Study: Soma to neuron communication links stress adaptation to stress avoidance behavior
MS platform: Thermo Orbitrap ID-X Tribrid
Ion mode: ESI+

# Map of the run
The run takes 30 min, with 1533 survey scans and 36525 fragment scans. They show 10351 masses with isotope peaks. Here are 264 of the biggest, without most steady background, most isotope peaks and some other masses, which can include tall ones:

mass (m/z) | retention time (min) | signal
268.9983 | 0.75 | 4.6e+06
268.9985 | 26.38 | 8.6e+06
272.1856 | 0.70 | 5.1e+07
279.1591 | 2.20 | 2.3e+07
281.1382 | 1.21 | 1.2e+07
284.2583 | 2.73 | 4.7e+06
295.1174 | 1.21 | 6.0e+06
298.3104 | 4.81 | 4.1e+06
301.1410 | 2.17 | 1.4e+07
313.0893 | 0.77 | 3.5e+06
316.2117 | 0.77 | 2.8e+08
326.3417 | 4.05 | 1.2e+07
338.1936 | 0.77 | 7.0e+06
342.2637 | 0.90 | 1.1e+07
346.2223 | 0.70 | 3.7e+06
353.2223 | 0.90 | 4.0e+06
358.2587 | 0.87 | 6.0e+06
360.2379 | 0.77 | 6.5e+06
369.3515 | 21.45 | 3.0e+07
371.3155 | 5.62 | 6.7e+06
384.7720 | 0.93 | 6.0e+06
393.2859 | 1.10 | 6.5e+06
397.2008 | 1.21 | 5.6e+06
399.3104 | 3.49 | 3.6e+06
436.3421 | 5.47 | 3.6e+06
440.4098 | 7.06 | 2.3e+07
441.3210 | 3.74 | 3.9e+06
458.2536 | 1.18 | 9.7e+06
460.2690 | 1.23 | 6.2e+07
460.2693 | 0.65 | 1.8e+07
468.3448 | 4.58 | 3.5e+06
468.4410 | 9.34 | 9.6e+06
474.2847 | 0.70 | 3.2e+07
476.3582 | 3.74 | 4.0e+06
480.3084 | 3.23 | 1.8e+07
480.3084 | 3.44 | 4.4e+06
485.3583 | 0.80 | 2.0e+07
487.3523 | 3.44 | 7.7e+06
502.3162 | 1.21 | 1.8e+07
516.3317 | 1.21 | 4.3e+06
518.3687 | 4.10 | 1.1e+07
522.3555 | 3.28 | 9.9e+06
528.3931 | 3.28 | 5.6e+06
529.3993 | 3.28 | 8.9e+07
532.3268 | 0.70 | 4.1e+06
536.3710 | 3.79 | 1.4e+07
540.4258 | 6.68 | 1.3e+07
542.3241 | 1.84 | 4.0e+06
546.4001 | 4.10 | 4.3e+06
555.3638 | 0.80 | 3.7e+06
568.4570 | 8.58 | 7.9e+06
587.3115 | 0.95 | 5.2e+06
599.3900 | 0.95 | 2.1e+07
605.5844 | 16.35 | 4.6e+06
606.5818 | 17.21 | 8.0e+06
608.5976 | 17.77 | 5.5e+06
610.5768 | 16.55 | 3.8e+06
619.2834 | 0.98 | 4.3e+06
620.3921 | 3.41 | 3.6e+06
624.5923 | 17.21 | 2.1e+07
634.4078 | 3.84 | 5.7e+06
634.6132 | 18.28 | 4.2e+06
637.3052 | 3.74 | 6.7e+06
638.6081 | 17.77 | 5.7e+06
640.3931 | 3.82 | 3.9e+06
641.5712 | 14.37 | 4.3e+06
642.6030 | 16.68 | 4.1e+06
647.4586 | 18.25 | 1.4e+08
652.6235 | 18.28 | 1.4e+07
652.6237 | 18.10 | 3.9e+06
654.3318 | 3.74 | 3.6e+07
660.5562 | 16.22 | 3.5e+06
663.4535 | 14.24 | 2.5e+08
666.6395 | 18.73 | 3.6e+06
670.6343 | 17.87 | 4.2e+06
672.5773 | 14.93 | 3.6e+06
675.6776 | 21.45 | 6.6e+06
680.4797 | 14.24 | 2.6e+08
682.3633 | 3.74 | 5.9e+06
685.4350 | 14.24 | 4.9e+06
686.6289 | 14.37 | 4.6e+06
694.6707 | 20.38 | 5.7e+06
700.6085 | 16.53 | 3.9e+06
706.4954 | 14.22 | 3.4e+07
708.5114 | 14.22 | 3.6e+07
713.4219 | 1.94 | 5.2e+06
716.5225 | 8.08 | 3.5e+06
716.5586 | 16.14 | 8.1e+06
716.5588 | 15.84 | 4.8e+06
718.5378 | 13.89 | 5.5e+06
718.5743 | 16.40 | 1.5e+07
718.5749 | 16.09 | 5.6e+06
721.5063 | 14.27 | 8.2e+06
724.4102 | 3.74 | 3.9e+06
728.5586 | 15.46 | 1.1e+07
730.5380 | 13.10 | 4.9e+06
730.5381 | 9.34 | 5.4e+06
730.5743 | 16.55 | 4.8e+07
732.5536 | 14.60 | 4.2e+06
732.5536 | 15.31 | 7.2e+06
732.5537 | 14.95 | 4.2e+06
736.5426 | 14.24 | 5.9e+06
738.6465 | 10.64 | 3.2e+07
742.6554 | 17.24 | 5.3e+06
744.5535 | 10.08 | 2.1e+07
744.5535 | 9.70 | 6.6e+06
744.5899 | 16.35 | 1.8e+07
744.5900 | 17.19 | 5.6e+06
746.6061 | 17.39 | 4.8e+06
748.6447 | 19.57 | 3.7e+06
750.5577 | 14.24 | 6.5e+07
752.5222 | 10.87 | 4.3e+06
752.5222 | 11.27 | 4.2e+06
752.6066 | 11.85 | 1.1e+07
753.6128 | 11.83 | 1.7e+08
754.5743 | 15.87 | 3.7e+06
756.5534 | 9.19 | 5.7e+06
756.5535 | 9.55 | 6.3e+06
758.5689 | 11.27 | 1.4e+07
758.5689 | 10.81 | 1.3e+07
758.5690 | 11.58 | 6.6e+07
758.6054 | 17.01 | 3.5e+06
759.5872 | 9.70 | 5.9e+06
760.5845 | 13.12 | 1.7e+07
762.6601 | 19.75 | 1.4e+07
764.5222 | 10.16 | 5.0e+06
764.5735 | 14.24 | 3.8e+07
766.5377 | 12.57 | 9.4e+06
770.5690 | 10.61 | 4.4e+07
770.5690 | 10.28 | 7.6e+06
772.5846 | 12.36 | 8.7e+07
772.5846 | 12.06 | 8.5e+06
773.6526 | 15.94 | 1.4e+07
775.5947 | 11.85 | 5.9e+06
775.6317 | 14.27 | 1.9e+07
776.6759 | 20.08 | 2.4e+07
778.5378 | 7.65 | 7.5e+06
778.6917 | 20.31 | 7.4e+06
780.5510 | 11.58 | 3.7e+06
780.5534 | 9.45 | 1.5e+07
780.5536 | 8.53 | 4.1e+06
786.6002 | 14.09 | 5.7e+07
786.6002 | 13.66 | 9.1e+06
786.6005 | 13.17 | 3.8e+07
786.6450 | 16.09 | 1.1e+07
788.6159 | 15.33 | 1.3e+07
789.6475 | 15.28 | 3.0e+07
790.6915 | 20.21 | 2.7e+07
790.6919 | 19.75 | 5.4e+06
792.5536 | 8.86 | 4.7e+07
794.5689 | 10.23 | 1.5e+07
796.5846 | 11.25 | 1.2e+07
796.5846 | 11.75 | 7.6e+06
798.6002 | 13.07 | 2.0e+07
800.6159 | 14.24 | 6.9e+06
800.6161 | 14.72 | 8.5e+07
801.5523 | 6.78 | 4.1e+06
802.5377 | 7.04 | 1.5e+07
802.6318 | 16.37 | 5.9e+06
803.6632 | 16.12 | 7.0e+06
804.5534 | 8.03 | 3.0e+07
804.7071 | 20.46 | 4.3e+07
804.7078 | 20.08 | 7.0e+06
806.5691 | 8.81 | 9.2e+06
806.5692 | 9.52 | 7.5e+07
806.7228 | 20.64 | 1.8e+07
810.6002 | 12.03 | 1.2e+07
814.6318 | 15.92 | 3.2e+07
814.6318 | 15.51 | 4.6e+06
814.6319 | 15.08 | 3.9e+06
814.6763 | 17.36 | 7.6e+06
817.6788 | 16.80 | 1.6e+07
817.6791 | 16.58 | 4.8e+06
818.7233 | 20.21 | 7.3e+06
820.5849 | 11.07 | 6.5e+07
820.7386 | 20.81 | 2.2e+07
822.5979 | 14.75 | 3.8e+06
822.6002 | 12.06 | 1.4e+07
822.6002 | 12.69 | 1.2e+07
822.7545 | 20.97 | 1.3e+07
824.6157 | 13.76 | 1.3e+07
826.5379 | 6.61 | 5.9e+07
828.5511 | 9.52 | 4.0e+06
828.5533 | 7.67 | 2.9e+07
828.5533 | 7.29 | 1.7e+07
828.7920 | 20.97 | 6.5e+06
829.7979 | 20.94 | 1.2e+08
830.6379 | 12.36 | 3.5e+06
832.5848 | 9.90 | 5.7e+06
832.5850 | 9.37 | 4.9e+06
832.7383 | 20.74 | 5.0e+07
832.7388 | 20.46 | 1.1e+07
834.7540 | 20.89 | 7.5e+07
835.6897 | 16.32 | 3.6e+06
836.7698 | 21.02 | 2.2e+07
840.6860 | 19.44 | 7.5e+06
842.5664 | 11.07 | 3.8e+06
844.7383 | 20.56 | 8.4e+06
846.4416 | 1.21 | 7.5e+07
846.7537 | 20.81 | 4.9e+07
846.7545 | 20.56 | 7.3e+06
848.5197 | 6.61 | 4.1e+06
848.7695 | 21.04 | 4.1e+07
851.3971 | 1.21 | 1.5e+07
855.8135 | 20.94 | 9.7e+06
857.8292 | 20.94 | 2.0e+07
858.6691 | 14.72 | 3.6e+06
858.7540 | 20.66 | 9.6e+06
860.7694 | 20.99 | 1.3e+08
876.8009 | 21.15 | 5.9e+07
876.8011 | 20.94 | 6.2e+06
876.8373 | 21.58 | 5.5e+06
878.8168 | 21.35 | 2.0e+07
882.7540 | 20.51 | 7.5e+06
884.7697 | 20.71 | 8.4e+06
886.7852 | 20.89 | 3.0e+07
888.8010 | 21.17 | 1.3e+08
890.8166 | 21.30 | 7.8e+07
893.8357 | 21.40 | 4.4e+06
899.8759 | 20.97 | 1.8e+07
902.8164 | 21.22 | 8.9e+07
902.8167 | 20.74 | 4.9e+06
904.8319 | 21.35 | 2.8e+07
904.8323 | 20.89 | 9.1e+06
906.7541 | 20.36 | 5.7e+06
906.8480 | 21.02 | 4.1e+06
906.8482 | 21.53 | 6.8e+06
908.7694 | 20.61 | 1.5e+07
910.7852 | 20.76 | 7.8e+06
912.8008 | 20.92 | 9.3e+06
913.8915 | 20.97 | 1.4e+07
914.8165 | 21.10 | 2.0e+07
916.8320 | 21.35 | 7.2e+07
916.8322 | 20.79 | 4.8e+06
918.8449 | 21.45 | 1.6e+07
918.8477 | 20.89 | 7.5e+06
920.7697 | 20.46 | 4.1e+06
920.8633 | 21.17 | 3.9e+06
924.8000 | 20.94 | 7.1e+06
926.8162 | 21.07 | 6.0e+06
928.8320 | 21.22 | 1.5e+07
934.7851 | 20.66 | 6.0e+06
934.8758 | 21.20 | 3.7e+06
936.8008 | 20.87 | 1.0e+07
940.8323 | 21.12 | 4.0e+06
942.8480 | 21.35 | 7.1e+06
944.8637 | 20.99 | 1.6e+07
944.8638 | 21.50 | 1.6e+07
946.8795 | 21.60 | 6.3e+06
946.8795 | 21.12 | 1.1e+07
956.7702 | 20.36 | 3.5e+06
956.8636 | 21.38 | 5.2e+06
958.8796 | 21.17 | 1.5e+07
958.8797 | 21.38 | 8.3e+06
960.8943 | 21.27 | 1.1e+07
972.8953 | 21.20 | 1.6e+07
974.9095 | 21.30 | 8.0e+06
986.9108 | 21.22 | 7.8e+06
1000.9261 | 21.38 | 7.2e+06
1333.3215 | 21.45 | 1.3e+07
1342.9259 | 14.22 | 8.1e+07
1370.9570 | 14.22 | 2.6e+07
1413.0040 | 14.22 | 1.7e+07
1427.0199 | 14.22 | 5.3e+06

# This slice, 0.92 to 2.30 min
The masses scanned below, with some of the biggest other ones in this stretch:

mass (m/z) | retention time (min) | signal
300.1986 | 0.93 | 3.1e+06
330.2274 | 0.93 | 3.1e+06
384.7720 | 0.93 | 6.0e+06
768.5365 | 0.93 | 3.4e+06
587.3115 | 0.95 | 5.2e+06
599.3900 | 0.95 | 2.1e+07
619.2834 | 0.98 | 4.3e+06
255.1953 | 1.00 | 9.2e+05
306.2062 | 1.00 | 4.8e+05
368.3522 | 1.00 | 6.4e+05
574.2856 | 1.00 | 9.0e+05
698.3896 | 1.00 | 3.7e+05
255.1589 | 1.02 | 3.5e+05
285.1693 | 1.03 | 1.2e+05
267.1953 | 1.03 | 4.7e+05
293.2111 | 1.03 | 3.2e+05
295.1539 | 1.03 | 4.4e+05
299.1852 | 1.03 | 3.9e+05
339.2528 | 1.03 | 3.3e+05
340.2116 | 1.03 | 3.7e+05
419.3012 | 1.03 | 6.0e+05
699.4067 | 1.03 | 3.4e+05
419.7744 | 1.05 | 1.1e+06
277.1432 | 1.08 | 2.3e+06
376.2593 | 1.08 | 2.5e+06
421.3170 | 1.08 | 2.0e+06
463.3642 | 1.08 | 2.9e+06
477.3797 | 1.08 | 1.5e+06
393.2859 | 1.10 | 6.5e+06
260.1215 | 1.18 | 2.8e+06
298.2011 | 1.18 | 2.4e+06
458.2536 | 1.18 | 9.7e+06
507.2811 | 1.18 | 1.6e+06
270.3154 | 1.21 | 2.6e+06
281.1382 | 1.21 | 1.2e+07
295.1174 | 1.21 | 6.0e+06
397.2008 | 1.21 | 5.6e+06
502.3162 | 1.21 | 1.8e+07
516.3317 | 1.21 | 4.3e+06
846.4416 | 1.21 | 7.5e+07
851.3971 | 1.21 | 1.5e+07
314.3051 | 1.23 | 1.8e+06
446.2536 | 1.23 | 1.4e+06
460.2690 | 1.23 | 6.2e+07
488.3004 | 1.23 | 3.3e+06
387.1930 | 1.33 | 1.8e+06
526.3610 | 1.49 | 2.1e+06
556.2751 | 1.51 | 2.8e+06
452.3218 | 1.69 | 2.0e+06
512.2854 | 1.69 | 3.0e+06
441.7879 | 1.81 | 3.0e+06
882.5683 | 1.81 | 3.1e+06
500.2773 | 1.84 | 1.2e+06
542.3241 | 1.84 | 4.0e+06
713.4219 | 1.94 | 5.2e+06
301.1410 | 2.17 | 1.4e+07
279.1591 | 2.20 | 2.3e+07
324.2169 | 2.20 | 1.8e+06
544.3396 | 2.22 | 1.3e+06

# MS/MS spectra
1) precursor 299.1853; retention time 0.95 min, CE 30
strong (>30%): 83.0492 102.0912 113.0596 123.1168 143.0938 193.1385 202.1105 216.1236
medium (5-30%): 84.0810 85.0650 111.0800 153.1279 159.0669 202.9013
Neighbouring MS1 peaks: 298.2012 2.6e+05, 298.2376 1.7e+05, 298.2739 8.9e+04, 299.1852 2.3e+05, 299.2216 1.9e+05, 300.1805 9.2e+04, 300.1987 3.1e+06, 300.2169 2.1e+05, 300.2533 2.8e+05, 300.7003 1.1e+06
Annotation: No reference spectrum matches. Formula: undetermined. By mass alone: 123.1168 C9H15+, 113.0596 C6H9O2+, 111.0800 C7H11O+, 102.0912 C5H12NO+, 85.0650 C5H9O+, 84.0810 C5H10N+, 83.0492 C5H7O+. The spectrum may be mixed.

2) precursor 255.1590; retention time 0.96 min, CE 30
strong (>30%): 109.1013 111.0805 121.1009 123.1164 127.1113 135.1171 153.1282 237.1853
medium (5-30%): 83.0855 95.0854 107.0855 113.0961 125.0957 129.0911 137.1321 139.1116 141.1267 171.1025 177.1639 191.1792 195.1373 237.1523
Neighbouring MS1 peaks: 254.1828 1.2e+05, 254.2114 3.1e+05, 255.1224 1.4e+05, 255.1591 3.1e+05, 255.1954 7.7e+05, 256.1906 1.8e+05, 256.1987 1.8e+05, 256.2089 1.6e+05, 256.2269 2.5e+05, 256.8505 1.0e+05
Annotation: Ion C14H23O4+, likely [M+H]+ of C14H22O4; structure open. The spectrum may be mixed.
Annotated peaks: m/z 83.0855 C6H11+; m/z 95.0854 C7H11+; m/z 107.0855 C8H11+; m/z 109.1013 C8H13+; m/z 111.0805 C7H11O+; m/z 113.0961 C7H13O+; m/z 121.1009 C9H13+; m/z 123.1164 C9H15+; m/z 125.0957 C8H13O+; m/z 127.1113 C8H15O+; m/z 129.0911 C7H13O2+; m/z 135.1171 C10H15+; m/z 137.1321 C10H17+; m/z 139.1116 C9H15O+; m/z 141.1267 C9H17O+; m/z 177.1639 C13H21+; m/z 195.1373 C12H19O2+

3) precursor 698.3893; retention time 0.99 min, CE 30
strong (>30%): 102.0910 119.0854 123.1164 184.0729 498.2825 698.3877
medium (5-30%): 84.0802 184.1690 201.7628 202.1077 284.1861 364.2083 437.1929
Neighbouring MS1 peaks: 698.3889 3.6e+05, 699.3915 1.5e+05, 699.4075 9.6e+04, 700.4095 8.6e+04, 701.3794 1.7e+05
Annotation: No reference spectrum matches. Candidate ion formulas, none certain: C39H56NO10+, score 0.80. If C39H56NO10+: peaks explained: 284.1861 C15H26NO4+, 202.1077 C9H16NO4+, 184.1690 C11H22NO+, 123.1164 C9H15+, 119.0854 C9H11+, 102.0910 C5H12NO+, 84.0802 C5H10N+.

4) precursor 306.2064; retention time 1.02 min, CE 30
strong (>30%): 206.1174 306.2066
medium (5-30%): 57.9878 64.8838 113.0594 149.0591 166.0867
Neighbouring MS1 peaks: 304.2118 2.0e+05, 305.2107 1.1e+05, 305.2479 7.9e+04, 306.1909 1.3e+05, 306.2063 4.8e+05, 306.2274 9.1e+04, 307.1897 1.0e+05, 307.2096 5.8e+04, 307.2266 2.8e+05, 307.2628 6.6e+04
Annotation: Ion formula C18H28NO3+; adduct and structure open.
Annotated peaks: m/z 113.0594 C6H9O2+; m/z 149.0591 C9H9O2+; m/z 166.0867 C9H12NO2+; m/z 206.1174 C12H16NO2+; m/z 306.2066 precursor

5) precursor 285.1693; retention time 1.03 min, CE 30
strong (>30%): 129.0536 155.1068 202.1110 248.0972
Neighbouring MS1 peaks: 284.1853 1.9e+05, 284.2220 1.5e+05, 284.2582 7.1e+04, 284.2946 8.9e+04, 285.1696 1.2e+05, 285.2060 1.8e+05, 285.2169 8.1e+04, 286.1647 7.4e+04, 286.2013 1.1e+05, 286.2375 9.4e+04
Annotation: Best ion formula, uncertain: C15H25O5+. This scan alone may not settle the call. The spectrum may be mixed.

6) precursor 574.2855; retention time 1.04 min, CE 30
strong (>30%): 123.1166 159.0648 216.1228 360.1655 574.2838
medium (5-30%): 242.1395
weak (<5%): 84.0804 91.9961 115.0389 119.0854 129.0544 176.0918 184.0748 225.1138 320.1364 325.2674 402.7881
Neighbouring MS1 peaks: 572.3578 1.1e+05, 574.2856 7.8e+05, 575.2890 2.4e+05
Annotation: Best ion formula, uncertain: C27H44NO12+.
Annotated peaks: m/z 115.0389 C5H7O3+; m/z 123.1166 C9H15+; m/z 129.0544 C6H9O3+; m/z 159.0648 C7H11O4+; m/z 176.0918 C7H14NO4+; m/z 184.0748 C12H10NO+; m/z 216.1228 C10H18NO4+; m/z 360.1655 C16H26NO8+; m/z 574.2838 precursor

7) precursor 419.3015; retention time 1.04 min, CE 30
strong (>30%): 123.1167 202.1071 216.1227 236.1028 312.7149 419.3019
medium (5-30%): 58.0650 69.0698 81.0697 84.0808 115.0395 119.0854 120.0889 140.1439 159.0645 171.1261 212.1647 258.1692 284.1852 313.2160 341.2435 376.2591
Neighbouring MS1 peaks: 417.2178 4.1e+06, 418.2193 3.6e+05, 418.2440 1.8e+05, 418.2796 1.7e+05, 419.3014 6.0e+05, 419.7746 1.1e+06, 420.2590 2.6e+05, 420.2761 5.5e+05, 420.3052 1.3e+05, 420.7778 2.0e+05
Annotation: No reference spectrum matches. Formula: undetermined. By mass alone: 123.1167 C9H15+, 119.0854 C9H11+, 84.0808 C5H10N+, 81.0697 C6H9+, 69.0698 C5H9+, 58.0650 C3H8N+. The spectrum may be mixed.

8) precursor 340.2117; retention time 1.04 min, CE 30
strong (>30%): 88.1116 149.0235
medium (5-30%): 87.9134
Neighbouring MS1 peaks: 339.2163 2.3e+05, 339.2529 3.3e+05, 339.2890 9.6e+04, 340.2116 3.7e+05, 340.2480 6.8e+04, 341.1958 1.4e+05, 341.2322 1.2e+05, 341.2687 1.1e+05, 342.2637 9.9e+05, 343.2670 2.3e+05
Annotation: Best ion formula, uncertain: C18H30NO5+. Likely class: Benzene and substituted derivatives.
Annotated peaks: m/z 149.0235 C8H5O3+

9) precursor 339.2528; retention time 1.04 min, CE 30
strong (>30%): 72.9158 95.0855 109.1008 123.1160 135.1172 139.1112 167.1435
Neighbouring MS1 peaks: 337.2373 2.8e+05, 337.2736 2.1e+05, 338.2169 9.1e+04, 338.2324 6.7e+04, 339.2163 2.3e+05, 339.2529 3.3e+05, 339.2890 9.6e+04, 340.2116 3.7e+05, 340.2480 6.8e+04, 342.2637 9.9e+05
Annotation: Ion formula C20H35O4+; adduct and structure open.
Annotated peaks: m/z 95.0855 C7H11+; m/z 109.1008 C8H13+; m/z 123.1160 C9H15+; m/z 135.1172 C10H15+; m/z 139.1112 C9H15O+; m/z 167.1435 C11H19O+
Chance of each structure for C20H34O4 [M+H]+: Nuapapuin a methyl ester, COC(=O)C(C)C1CCC(C)(CCC2=C(C)CCCC2(C)C)OO1 16%; not listed 84%

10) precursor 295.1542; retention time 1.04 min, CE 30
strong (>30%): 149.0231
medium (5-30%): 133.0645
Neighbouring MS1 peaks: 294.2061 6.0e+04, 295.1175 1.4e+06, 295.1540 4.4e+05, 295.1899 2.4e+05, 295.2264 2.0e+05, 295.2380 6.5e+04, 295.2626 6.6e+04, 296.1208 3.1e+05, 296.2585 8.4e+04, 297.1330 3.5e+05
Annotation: Ion C16H23O5+, likely [M+H]+ of C16H22O5; structure open. Likely class: Benzene and substituted derivatives. The spectrum may be mixed.
Annotated peaks: m/z 133.0645 C9H9O+; m/z 149.0231 C8H5O3+
Chance of each structure for C16H22O5 [M+H]+: Mono(2-ethyl-5-hydroxyhexyl)phthalate, CCC(CCC(C)O)COC(=O)c1ccccc1C(=O)O 16%; butyl 2-butylperoxycarbonylbenzoate, CCCCOOC(=O)c1ccccc1C(=O)OCCCC 3%; not listed 81%

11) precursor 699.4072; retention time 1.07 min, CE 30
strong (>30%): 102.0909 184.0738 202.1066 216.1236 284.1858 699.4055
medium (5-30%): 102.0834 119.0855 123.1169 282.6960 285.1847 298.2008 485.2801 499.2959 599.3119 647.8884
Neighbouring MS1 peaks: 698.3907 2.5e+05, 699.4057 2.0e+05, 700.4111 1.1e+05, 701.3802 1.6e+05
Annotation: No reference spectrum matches. Formula: undetermined. By mass alone: 123.1169 C9H15+, 119.0855 C9H11+, 102.0909 C5H12NO+.

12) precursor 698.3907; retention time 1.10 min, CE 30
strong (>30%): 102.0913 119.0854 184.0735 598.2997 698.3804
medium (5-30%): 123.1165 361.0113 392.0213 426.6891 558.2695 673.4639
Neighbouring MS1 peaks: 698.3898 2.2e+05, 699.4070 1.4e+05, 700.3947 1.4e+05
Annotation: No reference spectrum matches. Formula: undetermined. By mass alone: 123.1165 C9H15+, 119.0854 C9H11+, 102.0913 C5H12NO+.

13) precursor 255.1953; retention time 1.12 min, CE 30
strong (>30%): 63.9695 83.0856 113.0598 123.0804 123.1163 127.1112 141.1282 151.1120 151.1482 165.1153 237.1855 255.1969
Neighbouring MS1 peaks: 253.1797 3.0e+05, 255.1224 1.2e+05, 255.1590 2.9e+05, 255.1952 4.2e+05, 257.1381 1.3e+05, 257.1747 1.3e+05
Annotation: Ion formula C15H27O3+; adduct and structure open.
Annotated peaks: m/z 83.0856 C6H11+; m/z 113.0598 C6H9O2+; m/z 123.0804 C8H11O+; m/z 123.1163 C9H15+; m/z 127.1112 C8H15O+; m/z 151.1120 C10H15O+; m/z 151.1482 C11H19+; m/z 237.1855 C15H25O2+; m/z 255.1969 precursor

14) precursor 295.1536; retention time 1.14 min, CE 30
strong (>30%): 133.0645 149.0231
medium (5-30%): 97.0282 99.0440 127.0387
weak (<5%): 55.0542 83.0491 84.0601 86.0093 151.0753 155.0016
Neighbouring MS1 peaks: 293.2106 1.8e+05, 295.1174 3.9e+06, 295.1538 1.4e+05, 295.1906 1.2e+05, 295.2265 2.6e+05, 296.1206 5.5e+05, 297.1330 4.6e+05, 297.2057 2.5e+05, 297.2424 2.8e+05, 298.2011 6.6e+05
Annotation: Best ion formula, uncertain: C16H23O5+. The spectrum may be mixed.
Annotated peaks: m/z 55.0542 C4H7+; m/z 97.0282 C5H5O2+; m/z 99.0440 C5H7O2+; m/z 127.0387 C6H7O3+; m/z 133.0645 C9H9O+; m/z 149.0231 C8H5O3+; m/z 151.0753 C9H11O2+

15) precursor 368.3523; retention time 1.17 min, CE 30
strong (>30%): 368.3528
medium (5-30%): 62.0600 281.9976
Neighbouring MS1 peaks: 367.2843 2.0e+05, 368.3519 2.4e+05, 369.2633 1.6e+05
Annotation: Best ion formula, uncertain: C23H46NO2+. This scan alone may not settle the call.
Annotated peaks: m/z 62.0600 C2H8NO+; m/z 368.3528 precursor

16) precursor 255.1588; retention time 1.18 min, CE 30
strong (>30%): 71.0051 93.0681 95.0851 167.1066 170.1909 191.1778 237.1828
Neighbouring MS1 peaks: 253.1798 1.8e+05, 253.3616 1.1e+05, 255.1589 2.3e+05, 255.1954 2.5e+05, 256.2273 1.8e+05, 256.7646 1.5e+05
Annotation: Best ion formula, uncertain: C14H23O4+. This scan alone may not settle the call. Some main peaks are unassigned, so the spectrum may be mixed. The spectrum may be mixed.

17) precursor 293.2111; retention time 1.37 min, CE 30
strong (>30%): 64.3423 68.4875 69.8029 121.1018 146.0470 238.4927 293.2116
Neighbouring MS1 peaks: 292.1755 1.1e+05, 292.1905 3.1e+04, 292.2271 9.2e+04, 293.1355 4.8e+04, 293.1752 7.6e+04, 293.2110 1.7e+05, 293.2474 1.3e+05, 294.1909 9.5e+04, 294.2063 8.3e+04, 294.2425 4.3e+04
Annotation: Best ion formula, uncertain: C18H29O3+. This scan alone may not settle the call. Some main peaks are unassigned, so the spectrum may be mixed. The spectrum may be mixed.

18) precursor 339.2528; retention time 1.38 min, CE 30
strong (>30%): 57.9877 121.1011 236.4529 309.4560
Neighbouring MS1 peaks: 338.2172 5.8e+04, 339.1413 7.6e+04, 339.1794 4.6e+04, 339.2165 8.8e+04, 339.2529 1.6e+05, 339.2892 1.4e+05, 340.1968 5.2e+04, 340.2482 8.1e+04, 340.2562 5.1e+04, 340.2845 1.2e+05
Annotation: Ion formula C20H35O4+; adduct and structure open. This scan alone may not settle the call. Some main peaks are unassigned, so the spectrum may be mixed. The spectrum may be mixed.

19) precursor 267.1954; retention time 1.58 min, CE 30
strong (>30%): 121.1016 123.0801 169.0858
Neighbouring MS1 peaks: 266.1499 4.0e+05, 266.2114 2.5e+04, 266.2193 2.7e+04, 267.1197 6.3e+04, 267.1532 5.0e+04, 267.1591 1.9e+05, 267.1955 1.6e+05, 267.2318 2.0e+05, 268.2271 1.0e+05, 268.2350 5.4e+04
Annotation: Ion formula C16H27O3+; adduct and structure open.
Annotated peaks: m/z 121.1016 C9H13+; m/z 123.0801 C8H11O+; m/z 169.0858 C9H13O3+

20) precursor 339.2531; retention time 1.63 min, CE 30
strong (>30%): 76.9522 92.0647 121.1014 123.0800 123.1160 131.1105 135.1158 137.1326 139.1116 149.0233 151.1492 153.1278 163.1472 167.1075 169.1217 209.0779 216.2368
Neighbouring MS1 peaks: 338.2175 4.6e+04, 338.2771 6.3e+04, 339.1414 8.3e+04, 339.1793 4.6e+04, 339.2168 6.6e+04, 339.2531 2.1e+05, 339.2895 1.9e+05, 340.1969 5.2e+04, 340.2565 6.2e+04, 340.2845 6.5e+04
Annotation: Best ion formula, uncertain: C20H35O4+. The spectrum may be mixed.
Annotated peaks: m/z 121.1014 C9H13+; m/z 123.0800 C8H11O+; m/z 123.1160 C9H15+; m/z 135.1158 C10H15+; m/z 137.1326 C10H17+; m/z 139.1116 C9H15O+; m/z 153.1278 C10H17O+; m/z 163.1472 C12H19+; m/z 169.1217 C10H17O2+
Chance of each structure for C20H34O4 [M+H]+: bis(3-methylbut-3-enyl) decanedioate, C=C(C)CCOC(=O)CCCCCCCCC(=O)OCCC(=C)C 17%; not listed 83%

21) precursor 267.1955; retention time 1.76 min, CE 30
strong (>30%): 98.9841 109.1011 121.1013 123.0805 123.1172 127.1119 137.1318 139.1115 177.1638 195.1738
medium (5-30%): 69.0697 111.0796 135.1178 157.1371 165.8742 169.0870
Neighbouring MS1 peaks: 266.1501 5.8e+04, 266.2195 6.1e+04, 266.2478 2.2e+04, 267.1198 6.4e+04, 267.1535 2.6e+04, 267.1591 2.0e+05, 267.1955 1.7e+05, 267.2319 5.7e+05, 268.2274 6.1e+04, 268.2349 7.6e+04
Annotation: Ion formula C16H27O3+; adduct and structure open.
Annotated peaks: m/z 69.0697 C5H9+; m/z 109.1011 C8H13+; m/z 111.0796 C7H11O+; m/z 121.1013 C9H13+; m/z 123.0805 C8H11O+; m/z 123.1172 C9H15+; m/z 127.1119 C8H15O+; m/z 137.1318 C10H17+; m/z 139.1115 C9H15O+; m/z 177.1638 C13H21+; m/z 195.1738 C13H23O+

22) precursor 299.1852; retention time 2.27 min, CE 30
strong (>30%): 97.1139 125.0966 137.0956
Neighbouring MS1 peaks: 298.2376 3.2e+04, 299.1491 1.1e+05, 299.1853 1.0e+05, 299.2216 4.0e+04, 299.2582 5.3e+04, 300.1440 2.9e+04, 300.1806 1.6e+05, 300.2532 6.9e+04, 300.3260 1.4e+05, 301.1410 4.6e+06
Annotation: Best ion formula, uncertain: C16H27O5+. The spectrum may be mixed.
Annotated peaks: m/z 125.0966 C8H13O+; m/z 137.0956 C9H13O+
Chance of each structure for C16H26O5 [M+H]+: COC1OC(OC(C)=O)C23OCCC2C(C)CCC3C1C 9%; CCOC(=O)CCC1CCCC(CCC(=O)OCC)C1=O 3%; not listed 88%

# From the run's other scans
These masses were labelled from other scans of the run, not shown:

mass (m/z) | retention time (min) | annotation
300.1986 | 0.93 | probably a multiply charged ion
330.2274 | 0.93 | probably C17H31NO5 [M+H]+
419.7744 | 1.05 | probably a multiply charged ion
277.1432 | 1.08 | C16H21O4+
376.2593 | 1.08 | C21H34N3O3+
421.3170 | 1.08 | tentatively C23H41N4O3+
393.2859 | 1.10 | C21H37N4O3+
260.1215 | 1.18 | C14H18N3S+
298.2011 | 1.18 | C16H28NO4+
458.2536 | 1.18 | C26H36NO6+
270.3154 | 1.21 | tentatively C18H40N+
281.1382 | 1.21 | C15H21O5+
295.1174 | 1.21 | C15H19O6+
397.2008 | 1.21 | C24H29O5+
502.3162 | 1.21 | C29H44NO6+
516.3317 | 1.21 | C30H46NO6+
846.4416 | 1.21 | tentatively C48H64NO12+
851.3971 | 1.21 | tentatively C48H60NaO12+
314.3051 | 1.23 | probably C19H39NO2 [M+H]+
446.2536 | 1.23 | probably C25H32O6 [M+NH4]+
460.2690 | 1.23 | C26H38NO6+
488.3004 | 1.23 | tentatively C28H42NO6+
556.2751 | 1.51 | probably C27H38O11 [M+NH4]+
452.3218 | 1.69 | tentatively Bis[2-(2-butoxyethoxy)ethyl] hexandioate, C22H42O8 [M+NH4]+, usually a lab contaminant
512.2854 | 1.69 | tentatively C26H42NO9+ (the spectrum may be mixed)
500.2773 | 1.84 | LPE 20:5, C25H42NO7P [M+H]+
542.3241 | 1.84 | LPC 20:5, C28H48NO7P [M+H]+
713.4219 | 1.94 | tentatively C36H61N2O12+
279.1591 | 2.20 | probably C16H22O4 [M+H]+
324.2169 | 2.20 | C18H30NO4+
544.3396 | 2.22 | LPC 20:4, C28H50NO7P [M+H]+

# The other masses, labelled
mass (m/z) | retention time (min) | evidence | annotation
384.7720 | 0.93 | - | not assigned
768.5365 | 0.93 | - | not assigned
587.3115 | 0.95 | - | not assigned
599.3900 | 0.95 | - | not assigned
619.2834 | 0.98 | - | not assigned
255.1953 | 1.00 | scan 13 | C15H27O3+
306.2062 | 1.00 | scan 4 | C18H28NO3+
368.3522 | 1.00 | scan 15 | tentatively C23H46NO2+
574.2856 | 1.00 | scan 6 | tentatively C27H44NO12+
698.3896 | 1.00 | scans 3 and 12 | not assigned
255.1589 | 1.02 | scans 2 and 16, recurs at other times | probably C14H22O4 [M+H]+ (the spectrum may be mixed) (perhaps background, or a peak's tail)
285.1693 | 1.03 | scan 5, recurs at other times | tentatively C15H25O5+ (the spectrum may be mixed) (perhaps background, or a peak's tail)
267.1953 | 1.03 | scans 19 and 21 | C16H27O3+
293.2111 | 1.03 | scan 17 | tentatively C18H29O3+ (the spectrum may be mixed)
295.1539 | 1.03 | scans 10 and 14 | probably C16H22O5 [M+H]+ (the spectrum may be mixed)
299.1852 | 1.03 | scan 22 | tentatively C16H27O5+ (the spectrum may be mixed)
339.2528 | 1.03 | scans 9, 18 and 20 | C20H35O4+
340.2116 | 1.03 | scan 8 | tentatively C18H30NO5+
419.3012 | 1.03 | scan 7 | not assigned
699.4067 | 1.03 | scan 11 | not assigned
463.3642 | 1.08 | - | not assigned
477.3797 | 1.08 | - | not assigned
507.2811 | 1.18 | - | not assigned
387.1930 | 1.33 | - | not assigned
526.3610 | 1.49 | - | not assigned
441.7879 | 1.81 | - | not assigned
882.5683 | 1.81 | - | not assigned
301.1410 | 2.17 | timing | probably [M+Na]+ of the molecule that gives 279.1591 (C16H22O4)

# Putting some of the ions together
- At 2.20 min, 2 masses probably come from one molecule, C16H22O4: 279.1591 [M+H]+ and 301.1410 [M+Na]+.